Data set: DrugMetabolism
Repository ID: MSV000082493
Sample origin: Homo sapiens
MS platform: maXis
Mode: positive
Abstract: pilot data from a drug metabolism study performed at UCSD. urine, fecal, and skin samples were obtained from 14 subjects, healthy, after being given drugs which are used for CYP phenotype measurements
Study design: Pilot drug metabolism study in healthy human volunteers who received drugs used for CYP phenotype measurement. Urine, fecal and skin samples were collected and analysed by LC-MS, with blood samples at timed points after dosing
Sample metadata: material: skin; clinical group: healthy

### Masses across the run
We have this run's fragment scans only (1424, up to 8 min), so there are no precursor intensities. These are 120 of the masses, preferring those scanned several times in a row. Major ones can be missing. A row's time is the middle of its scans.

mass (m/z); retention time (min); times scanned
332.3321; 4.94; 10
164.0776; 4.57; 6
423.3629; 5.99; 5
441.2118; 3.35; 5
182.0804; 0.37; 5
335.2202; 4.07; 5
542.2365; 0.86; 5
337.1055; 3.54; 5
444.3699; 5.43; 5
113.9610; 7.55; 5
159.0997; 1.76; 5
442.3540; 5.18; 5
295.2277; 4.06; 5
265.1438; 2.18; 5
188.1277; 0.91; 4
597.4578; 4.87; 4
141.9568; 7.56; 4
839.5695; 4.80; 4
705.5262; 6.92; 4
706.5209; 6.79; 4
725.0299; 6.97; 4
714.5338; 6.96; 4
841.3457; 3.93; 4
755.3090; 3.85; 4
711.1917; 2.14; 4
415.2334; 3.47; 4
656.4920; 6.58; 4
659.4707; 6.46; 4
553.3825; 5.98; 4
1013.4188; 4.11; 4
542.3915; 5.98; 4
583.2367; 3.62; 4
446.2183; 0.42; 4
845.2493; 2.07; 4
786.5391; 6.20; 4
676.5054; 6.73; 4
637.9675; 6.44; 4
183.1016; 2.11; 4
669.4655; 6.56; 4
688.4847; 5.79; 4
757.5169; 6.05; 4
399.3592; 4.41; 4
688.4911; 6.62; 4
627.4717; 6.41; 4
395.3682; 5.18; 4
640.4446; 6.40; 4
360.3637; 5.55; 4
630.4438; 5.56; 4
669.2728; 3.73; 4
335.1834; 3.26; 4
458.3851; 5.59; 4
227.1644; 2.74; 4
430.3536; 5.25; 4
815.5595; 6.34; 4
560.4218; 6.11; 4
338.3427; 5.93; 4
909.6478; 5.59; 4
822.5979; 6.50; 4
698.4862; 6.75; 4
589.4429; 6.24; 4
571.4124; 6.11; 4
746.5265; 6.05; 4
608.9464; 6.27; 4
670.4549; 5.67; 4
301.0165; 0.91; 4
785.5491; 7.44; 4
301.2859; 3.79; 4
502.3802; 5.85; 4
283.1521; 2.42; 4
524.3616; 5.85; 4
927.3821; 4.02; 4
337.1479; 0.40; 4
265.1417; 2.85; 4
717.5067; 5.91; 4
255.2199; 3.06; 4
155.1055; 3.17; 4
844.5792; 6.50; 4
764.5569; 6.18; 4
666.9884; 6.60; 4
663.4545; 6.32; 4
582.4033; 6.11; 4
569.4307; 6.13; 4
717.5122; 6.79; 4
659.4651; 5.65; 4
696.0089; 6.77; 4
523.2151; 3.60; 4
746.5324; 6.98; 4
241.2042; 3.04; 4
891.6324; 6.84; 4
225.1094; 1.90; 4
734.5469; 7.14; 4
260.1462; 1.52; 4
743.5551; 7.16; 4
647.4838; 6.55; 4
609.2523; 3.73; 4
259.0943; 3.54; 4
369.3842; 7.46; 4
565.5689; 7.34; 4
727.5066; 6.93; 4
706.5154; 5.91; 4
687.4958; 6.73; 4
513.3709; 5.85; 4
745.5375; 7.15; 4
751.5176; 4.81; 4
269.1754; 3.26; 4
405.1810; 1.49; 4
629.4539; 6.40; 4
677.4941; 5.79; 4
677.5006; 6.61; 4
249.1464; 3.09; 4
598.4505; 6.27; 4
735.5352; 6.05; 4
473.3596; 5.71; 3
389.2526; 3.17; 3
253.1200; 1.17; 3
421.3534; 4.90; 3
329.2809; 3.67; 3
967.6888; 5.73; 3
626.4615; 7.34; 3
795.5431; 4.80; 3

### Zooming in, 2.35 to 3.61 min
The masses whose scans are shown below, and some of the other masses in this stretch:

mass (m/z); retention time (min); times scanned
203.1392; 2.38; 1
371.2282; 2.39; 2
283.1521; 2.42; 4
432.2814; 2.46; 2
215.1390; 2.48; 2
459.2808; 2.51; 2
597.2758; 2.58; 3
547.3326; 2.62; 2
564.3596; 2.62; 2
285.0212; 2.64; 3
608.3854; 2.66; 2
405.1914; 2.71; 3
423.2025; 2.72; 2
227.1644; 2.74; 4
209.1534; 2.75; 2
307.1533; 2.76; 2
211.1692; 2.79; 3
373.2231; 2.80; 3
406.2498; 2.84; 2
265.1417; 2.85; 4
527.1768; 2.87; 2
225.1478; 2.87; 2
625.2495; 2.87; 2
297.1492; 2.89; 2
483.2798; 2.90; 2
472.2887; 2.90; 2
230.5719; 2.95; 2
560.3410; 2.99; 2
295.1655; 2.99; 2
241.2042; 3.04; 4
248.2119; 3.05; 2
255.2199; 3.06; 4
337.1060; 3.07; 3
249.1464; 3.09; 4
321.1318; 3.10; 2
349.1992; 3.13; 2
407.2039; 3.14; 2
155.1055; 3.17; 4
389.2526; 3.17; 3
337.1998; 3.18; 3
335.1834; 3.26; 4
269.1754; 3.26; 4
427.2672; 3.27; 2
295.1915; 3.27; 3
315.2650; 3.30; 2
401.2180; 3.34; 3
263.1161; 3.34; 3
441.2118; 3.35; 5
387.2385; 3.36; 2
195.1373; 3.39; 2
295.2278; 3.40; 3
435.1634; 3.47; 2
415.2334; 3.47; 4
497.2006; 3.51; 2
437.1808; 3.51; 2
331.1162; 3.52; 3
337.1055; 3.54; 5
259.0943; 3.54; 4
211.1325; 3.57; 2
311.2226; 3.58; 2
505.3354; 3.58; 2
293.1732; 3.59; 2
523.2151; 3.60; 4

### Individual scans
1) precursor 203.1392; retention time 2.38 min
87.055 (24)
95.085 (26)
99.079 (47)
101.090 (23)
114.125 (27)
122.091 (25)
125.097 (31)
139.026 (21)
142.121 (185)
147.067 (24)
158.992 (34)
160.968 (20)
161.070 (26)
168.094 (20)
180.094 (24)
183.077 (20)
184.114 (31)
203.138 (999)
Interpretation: Best ion formula, uncertain: C9H19N2O3+.

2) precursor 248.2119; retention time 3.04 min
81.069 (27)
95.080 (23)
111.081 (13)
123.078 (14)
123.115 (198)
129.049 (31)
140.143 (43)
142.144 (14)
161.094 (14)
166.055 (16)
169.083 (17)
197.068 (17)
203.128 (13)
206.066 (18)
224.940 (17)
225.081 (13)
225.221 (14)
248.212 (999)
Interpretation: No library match. Candidate ion formulas, none certain: C15H26N3+, score 0.11. Small ions: 140.143 C9H18N+.

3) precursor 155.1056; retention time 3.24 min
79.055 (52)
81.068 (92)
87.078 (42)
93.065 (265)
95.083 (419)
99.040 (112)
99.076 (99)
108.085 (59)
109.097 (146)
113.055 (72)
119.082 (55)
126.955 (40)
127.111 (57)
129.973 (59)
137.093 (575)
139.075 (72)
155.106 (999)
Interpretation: Ion formula C9H15O2+; adduct and structure open. A better scan would help confirm this.

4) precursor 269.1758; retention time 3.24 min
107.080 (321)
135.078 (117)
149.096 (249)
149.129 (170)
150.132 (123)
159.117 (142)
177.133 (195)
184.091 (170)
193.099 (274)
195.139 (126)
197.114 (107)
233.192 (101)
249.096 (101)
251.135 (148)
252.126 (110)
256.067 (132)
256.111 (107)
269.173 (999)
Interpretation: Best ion formula, uncertain: C15H25O4+. A better scan would help confirm this.

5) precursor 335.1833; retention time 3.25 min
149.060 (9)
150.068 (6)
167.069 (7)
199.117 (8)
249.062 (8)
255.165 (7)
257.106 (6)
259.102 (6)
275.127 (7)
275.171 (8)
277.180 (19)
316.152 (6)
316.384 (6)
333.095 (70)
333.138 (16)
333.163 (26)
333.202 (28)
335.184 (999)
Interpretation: Best ion formula, uncertain: C17H28NaO5+. This ion alone may not settle the call.

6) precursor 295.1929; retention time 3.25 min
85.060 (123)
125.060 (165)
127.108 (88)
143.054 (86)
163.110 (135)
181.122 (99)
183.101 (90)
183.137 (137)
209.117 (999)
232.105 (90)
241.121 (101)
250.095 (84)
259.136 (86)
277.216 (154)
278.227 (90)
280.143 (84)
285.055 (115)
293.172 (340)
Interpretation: Best ion formula, uncertain: C17H27O4+. A better scan would help confirm this.
Peaks:
- 209.117 = C12H17O3+ loss of C5H10O
- 183.137 = C11H19O2+ loss of C6H8O2
- 183.101 = C10H15O3+ loss of C7H12O
- 181.122 = C11H17O2+ loss of C6H10O2
- 163.110 = C11H15O+ loss of C6H12O3
- 125.060 = C7H9O2+ loss of C10H18O2

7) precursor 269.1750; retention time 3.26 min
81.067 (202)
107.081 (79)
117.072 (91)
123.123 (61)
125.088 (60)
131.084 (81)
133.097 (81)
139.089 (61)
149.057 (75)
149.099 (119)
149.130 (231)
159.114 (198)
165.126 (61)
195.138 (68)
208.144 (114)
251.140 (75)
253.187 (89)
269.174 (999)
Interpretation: Best ion formula, uncertain: C15H25O4+.

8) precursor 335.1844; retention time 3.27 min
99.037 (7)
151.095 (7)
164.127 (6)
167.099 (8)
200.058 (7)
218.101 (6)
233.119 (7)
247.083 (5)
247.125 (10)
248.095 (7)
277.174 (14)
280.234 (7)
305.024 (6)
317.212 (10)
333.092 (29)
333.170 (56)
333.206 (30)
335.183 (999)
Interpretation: Best ion formula, uncertain: C17H28NaO5+. This ion alone may not settle the call.

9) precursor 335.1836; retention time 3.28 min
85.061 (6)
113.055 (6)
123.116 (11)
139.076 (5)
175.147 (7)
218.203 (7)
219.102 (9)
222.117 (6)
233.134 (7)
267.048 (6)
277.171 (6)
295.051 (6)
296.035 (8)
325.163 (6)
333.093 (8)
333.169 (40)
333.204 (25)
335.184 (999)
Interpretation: Best ion formula, uncertain: C17H28NaO5+. This ion alone may not settle the call.

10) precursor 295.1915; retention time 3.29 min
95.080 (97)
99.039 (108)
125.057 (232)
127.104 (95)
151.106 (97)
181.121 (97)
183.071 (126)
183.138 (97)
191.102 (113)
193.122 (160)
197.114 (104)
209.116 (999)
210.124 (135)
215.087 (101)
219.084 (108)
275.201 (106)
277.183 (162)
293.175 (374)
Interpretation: Ion formula C17H27O4+; adduct and structure open. A better scan would help confirm this.

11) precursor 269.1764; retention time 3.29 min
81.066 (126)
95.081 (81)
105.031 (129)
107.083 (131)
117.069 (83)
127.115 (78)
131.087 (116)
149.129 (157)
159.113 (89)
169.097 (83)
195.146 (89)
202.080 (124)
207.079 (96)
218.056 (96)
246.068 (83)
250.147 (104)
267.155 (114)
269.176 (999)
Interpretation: Ion formula C15H25O4+; adduct and structure open. A better scan would help confirm this.

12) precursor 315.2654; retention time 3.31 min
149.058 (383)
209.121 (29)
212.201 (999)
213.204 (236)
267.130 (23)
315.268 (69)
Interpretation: [M+H]+ of C17H34N2O3; best candidate, uncertain: carboxymethyl-[3-(decanoylamino)propyl]-dimethylazanium, CCCCCCCCCC(=O)NCCC[N+](C)(C)CC(=O)O. A better scan would help confirm this.
Chance of each structure for C17H35N2O3 [M+H]+:
- carboxymethyl-[3-(decanoylamino)propyl]-dimethylazanium, CCCCCCCCCC(=O)NCCC[N+](C)(C)CC(=O)O 0.68
- not listed 0.32
Peaks:
- 212.201 = C13H26NO+ loss of C4H9NO2
- 149.058 = C9H9O2+

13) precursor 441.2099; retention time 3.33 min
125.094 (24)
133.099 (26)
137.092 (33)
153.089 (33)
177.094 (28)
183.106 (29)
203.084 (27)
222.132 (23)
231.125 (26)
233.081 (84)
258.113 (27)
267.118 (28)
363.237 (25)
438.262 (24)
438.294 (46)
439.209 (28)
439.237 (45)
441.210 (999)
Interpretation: Ion formula C20H34NaO9+; adduct and structure open. A better scan would help confirm this.

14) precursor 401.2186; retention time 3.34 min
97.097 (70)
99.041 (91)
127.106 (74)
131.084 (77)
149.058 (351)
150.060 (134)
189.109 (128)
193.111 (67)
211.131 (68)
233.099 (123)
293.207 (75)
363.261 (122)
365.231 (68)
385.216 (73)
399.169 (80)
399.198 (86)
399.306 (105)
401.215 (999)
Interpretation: Best ion formula, uncertain: C20H33O8+. This ion alone may not settle the call.

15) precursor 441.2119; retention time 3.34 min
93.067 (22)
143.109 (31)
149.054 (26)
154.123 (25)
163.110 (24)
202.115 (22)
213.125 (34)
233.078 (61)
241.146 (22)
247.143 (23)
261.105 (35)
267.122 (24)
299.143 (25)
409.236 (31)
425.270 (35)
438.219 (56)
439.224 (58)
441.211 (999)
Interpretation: Best ion formula, uncertain: C20H34NaO9+. A better scan would help confirm this.

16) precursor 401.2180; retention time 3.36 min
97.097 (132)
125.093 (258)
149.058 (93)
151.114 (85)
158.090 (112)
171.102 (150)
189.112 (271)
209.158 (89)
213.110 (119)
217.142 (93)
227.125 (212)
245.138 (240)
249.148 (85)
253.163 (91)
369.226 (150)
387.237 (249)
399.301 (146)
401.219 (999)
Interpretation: Best ion formula, uncertain: C20H33O8+. This ion alone may not settle the call.

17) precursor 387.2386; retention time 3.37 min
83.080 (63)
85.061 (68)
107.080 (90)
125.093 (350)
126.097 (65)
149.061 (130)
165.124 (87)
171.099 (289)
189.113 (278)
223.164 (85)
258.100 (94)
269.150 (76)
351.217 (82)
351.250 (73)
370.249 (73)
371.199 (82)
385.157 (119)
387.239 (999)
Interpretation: Ion formula C20H35O7+; adduct and structure open. This ion alone may not settle the call.

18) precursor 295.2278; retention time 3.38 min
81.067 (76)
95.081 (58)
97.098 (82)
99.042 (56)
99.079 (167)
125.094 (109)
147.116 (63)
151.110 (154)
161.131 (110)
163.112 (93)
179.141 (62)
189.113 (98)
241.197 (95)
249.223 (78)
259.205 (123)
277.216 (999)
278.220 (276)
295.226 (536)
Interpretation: Ion formula C18H31O3+; adduct and structure open. A better scan would help confirm this.
Peaks:
- 295.226 = precursor
- 277.216 = C18H29O2+ loss of H2O
- 259.205 = C18H27O+ loss of 2 H2O
- 179.141 = C12H19O+ loss of C6H12O2
- 163.112 = C11H15O+ loss of C7H16O2
- 161.131 = C12H17+ loss of C6H14O3
- 151.110 = C10H15O+ loss of C8H16O2
- 147.116 = C11H15+ loss of C7H16O3
- 125.094 = C8H13O+ loss of C10H18O2
- 99.079 = C6H11O+ loss of C12H20O2
- 99.042 = C5H7O2+ loss of C13H24O

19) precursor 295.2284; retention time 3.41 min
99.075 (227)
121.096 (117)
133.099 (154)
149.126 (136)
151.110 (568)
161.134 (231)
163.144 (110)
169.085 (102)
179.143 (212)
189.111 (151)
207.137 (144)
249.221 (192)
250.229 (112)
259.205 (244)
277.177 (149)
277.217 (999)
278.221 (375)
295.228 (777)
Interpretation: Best ion formula, uncertain: C18H31O3+.
Peaks:
- 295.228 = precursor
- 277.217 = C18H29O2+ loss of H2O
- 259.205 = C18H27O+ loss of 2 H2O
- 249.221 = C17H29O+ loss of CH2O2
- 207.137 = C13H19O2+ loss of C5H12O
- 179.143 = C12H19O+ loss of C6H12O2
- 169.085 = C9H13O3+ loss of C9H18
- 151.110 = C10H15O+ loss of C8H16O2
- 133.099 = C10H13+ loss of C8H18O3

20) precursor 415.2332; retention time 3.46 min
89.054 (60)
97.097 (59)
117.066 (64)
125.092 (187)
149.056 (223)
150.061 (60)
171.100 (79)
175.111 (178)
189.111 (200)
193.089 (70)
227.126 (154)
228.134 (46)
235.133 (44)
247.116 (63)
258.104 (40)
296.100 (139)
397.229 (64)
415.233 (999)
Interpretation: Ion formula C21H35O8+; adduct and structure open. This ion alone may not settle the call.

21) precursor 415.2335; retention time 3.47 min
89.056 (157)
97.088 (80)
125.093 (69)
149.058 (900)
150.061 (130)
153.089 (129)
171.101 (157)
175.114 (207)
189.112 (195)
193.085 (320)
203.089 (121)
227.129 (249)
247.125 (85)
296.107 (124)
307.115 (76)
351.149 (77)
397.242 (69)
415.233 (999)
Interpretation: Ion formula C21H35O8+; adduct and structure open. A better scan would help confirm this.
Peaks:
- 415.233 = precursor
- 203.089 = C9H15O5+
- 193.085 = C11H13O3+
- 189.112 = C9H17O4+
- 171.101 = C9H15O3+
- 153.089 = C9H13O2+
- 149.058 = C9H9O2+

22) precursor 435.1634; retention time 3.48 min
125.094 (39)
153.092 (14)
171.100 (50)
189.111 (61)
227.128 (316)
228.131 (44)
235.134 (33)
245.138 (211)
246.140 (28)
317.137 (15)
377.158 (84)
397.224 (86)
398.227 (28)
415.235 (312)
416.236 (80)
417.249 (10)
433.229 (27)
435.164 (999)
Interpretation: Best ion formula, uncertain: C20H28NaO9+. A better scan would help confirm this.
Peaks:
- 435.164 = precursor
- 245.138 = C12H21O5+ loss of C8H7NaO4
- 235.134 = C14H19O3+
- 227.128 = C12H19O4+
- 189.111 = C9H17O4+
- 153.092 = C9H13O2+
- 125.094 = C6H14NaO+

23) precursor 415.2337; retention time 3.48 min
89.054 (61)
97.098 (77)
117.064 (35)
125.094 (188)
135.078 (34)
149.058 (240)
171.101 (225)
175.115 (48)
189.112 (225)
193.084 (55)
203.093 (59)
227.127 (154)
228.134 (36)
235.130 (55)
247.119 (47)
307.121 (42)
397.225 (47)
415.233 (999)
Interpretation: Best ion formula, uncertain: C21H35O8+.
Peaks:
- 415.233 = precursor
- 247.119 = C11H19O6+ loss of C10H16O2
- 235.130 = C14H19O3+ loss of C7H16O5
- 227.127 = C12H19O4+ loss of C9H16O4
- 193.084 = C11H13O3+
- 189.112 = C9H17O4+
- 171.101 = C9H15O3+
- 149.058 = C9H9O2+
- 135.078 = C9H11O+
- 125.094 = C8H13O+

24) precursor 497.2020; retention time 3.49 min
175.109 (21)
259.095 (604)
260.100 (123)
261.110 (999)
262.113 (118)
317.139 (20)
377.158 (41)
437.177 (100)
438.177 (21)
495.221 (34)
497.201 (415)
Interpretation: Best ion formula, uncertain: C22H34NaO11+. A better scan would help confirm this.

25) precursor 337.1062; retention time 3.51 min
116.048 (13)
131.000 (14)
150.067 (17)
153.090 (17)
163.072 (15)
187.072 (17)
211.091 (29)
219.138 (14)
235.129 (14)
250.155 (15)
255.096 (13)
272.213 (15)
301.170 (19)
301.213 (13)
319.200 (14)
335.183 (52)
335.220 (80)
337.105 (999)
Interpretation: Best ion formula, uncertain: C18H18NaO5+. This ion alone may not settle the call.

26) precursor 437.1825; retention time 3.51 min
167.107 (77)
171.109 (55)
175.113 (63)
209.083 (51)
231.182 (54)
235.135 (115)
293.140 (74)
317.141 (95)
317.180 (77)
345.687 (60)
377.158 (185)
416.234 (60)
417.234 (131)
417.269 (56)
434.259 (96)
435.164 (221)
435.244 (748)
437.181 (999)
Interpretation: Best ion formula, uncertain: C20H30NaO9+. A better scan would help confirm this.

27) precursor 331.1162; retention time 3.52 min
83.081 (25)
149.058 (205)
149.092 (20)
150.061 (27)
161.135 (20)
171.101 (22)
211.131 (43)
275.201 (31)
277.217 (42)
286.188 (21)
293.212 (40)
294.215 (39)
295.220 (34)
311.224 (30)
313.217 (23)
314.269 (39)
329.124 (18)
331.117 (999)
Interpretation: Best ion formula, uncertain: C16H20NaO6+. A better scan would help confirm this.

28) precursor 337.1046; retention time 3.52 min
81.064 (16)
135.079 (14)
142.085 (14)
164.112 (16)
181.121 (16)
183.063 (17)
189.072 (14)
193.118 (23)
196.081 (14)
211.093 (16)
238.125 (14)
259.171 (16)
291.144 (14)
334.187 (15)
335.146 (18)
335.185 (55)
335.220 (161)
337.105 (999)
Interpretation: Best ion formula, uncertain: C18H18NaO5+. This ion alone may not settle the call.

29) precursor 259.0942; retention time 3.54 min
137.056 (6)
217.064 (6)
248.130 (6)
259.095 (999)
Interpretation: Ion formula C13H16NaO4+; adduct and structure open. This ion alone may not settle the call.

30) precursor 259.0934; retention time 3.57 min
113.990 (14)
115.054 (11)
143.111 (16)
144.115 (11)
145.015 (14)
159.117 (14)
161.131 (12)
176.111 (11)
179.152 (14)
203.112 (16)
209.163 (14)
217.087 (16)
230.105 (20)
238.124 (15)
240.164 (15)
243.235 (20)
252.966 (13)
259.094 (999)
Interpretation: Best ion formula, uncertain: C13H16NaO4+. A better scan would help confirm this.

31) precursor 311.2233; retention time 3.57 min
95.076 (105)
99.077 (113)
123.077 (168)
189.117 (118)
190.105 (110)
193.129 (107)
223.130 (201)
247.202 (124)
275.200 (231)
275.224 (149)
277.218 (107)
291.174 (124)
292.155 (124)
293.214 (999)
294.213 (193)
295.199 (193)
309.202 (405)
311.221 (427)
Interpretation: Ion formula C18H31O4+; adduct and structure open. A better scan would help confirm this.

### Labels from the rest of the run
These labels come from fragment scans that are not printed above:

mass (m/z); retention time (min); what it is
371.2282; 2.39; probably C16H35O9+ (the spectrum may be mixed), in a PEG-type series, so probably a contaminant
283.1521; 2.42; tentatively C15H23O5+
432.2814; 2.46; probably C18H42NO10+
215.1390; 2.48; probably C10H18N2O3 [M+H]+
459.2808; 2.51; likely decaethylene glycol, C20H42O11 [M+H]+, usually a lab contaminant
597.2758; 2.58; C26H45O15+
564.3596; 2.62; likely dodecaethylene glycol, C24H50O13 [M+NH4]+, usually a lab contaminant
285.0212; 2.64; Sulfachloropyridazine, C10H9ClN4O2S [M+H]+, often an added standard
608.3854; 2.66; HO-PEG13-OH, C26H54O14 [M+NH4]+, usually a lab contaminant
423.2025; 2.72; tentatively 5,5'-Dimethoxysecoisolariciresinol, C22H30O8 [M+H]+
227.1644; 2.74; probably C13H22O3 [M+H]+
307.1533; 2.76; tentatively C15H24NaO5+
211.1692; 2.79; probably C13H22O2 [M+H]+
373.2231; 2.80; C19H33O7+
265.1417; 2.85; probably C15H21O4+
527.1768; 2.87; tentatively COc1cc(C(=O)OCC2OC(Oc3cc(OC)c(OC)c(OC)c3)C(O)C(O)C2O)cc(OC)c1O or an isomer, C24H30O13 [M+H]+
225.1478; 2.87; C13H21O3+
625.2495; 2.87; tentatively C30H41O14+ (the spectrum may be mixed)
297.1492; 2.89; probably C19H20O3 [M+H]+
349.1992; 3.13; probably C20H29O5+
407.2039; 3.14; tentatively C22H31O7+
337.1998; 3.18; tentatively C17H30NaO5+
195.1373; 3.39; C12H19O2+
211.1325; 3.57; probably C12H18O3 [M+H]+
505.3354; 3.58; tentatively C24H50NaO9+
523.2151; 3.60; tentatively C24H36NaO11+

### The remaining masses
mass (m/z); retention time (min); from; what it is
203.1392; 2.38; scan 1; tentatively C9H19N2O3+
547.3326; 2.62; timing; probably [M+H]+ of the molecule that gives 564.3596 (likely dodecaethylene glycol), usually a lab contaminant
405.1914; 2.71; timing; probably [M+H-H2O]+ of the molecule that gives 423.2025 (tentatively 5,5'-Dimethoxysecoisolariciresinol)
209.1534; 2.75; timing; probably [M+H-H2O]+ of the molecule that gives 227.1644 (C13H22O3)
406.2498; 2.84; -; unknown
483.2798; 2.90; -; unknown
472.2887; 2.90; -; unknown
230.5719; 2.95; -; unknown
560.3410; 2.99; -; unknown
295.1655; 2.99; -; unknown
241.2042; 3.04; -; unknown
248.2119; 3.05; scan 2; unknown
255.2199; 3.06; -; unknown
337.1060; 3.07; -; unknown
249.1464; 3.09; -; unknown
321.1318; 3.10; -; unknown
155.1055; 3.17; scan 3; probably C9H15O2+
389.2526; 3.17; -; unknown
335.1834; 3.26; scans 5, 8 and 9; tentatively C17H28NaO5+
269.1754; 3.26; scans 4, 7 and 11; tentatively C15H25O4+
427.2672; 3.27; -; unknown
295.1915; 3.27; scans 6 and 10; tentatively C17H27O4+
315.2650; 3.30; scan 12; tentatively carboxymethyl-[3-(decanoylamino)propyl]-dimethylazanium, C17H34N2O3 [M+H]+, usually a lab contaminant
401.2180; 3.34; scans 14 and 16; tentatively C20H33O8+
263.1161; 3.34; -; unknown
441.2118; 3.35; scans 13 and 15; probably C20H34NaO9+
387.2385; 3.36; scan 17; probably C20H35O7+
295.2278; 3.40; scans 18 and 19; probably C18H31O3+
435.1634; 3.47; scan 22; tentatively C20H28NaO9+
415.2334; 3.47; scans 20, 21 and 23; probably C21H35O8+
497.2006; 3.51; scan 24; tentatively C22H34NaO11+
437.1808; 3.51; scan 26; tentatively C20H30NaO9+
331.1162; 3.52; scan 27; tentatively C16H20NaO6+
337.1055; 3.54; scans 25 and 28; tentatively C18H18NaO5+
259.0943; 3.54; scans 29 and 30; probably C13H16NaO4+
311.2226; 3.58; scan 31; probably C18H31O4+
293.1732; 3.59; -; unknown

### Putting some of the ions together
- At 2.62 min, 2 masses probably come from one molecule, likely dodecaethylene glycol (C24H50O13), usually a lab contaminant: 564.3596 [M+NH4]+ and 547.3326 [M+H]+.
- At 2.72 min, 2 masses probably come from one molecule, tentatively 5,5'-Dimethoxysecoisolariciresinol (C22H30O8): 423.2025 [M+H]+ and 405.1914 [M+H-H2O]+.
- At 2.74 min, 2 masses probably come from one molecule, C13H22O3: 227.1644 [M+H]+ and 209.1534 [M+H-H2O]+.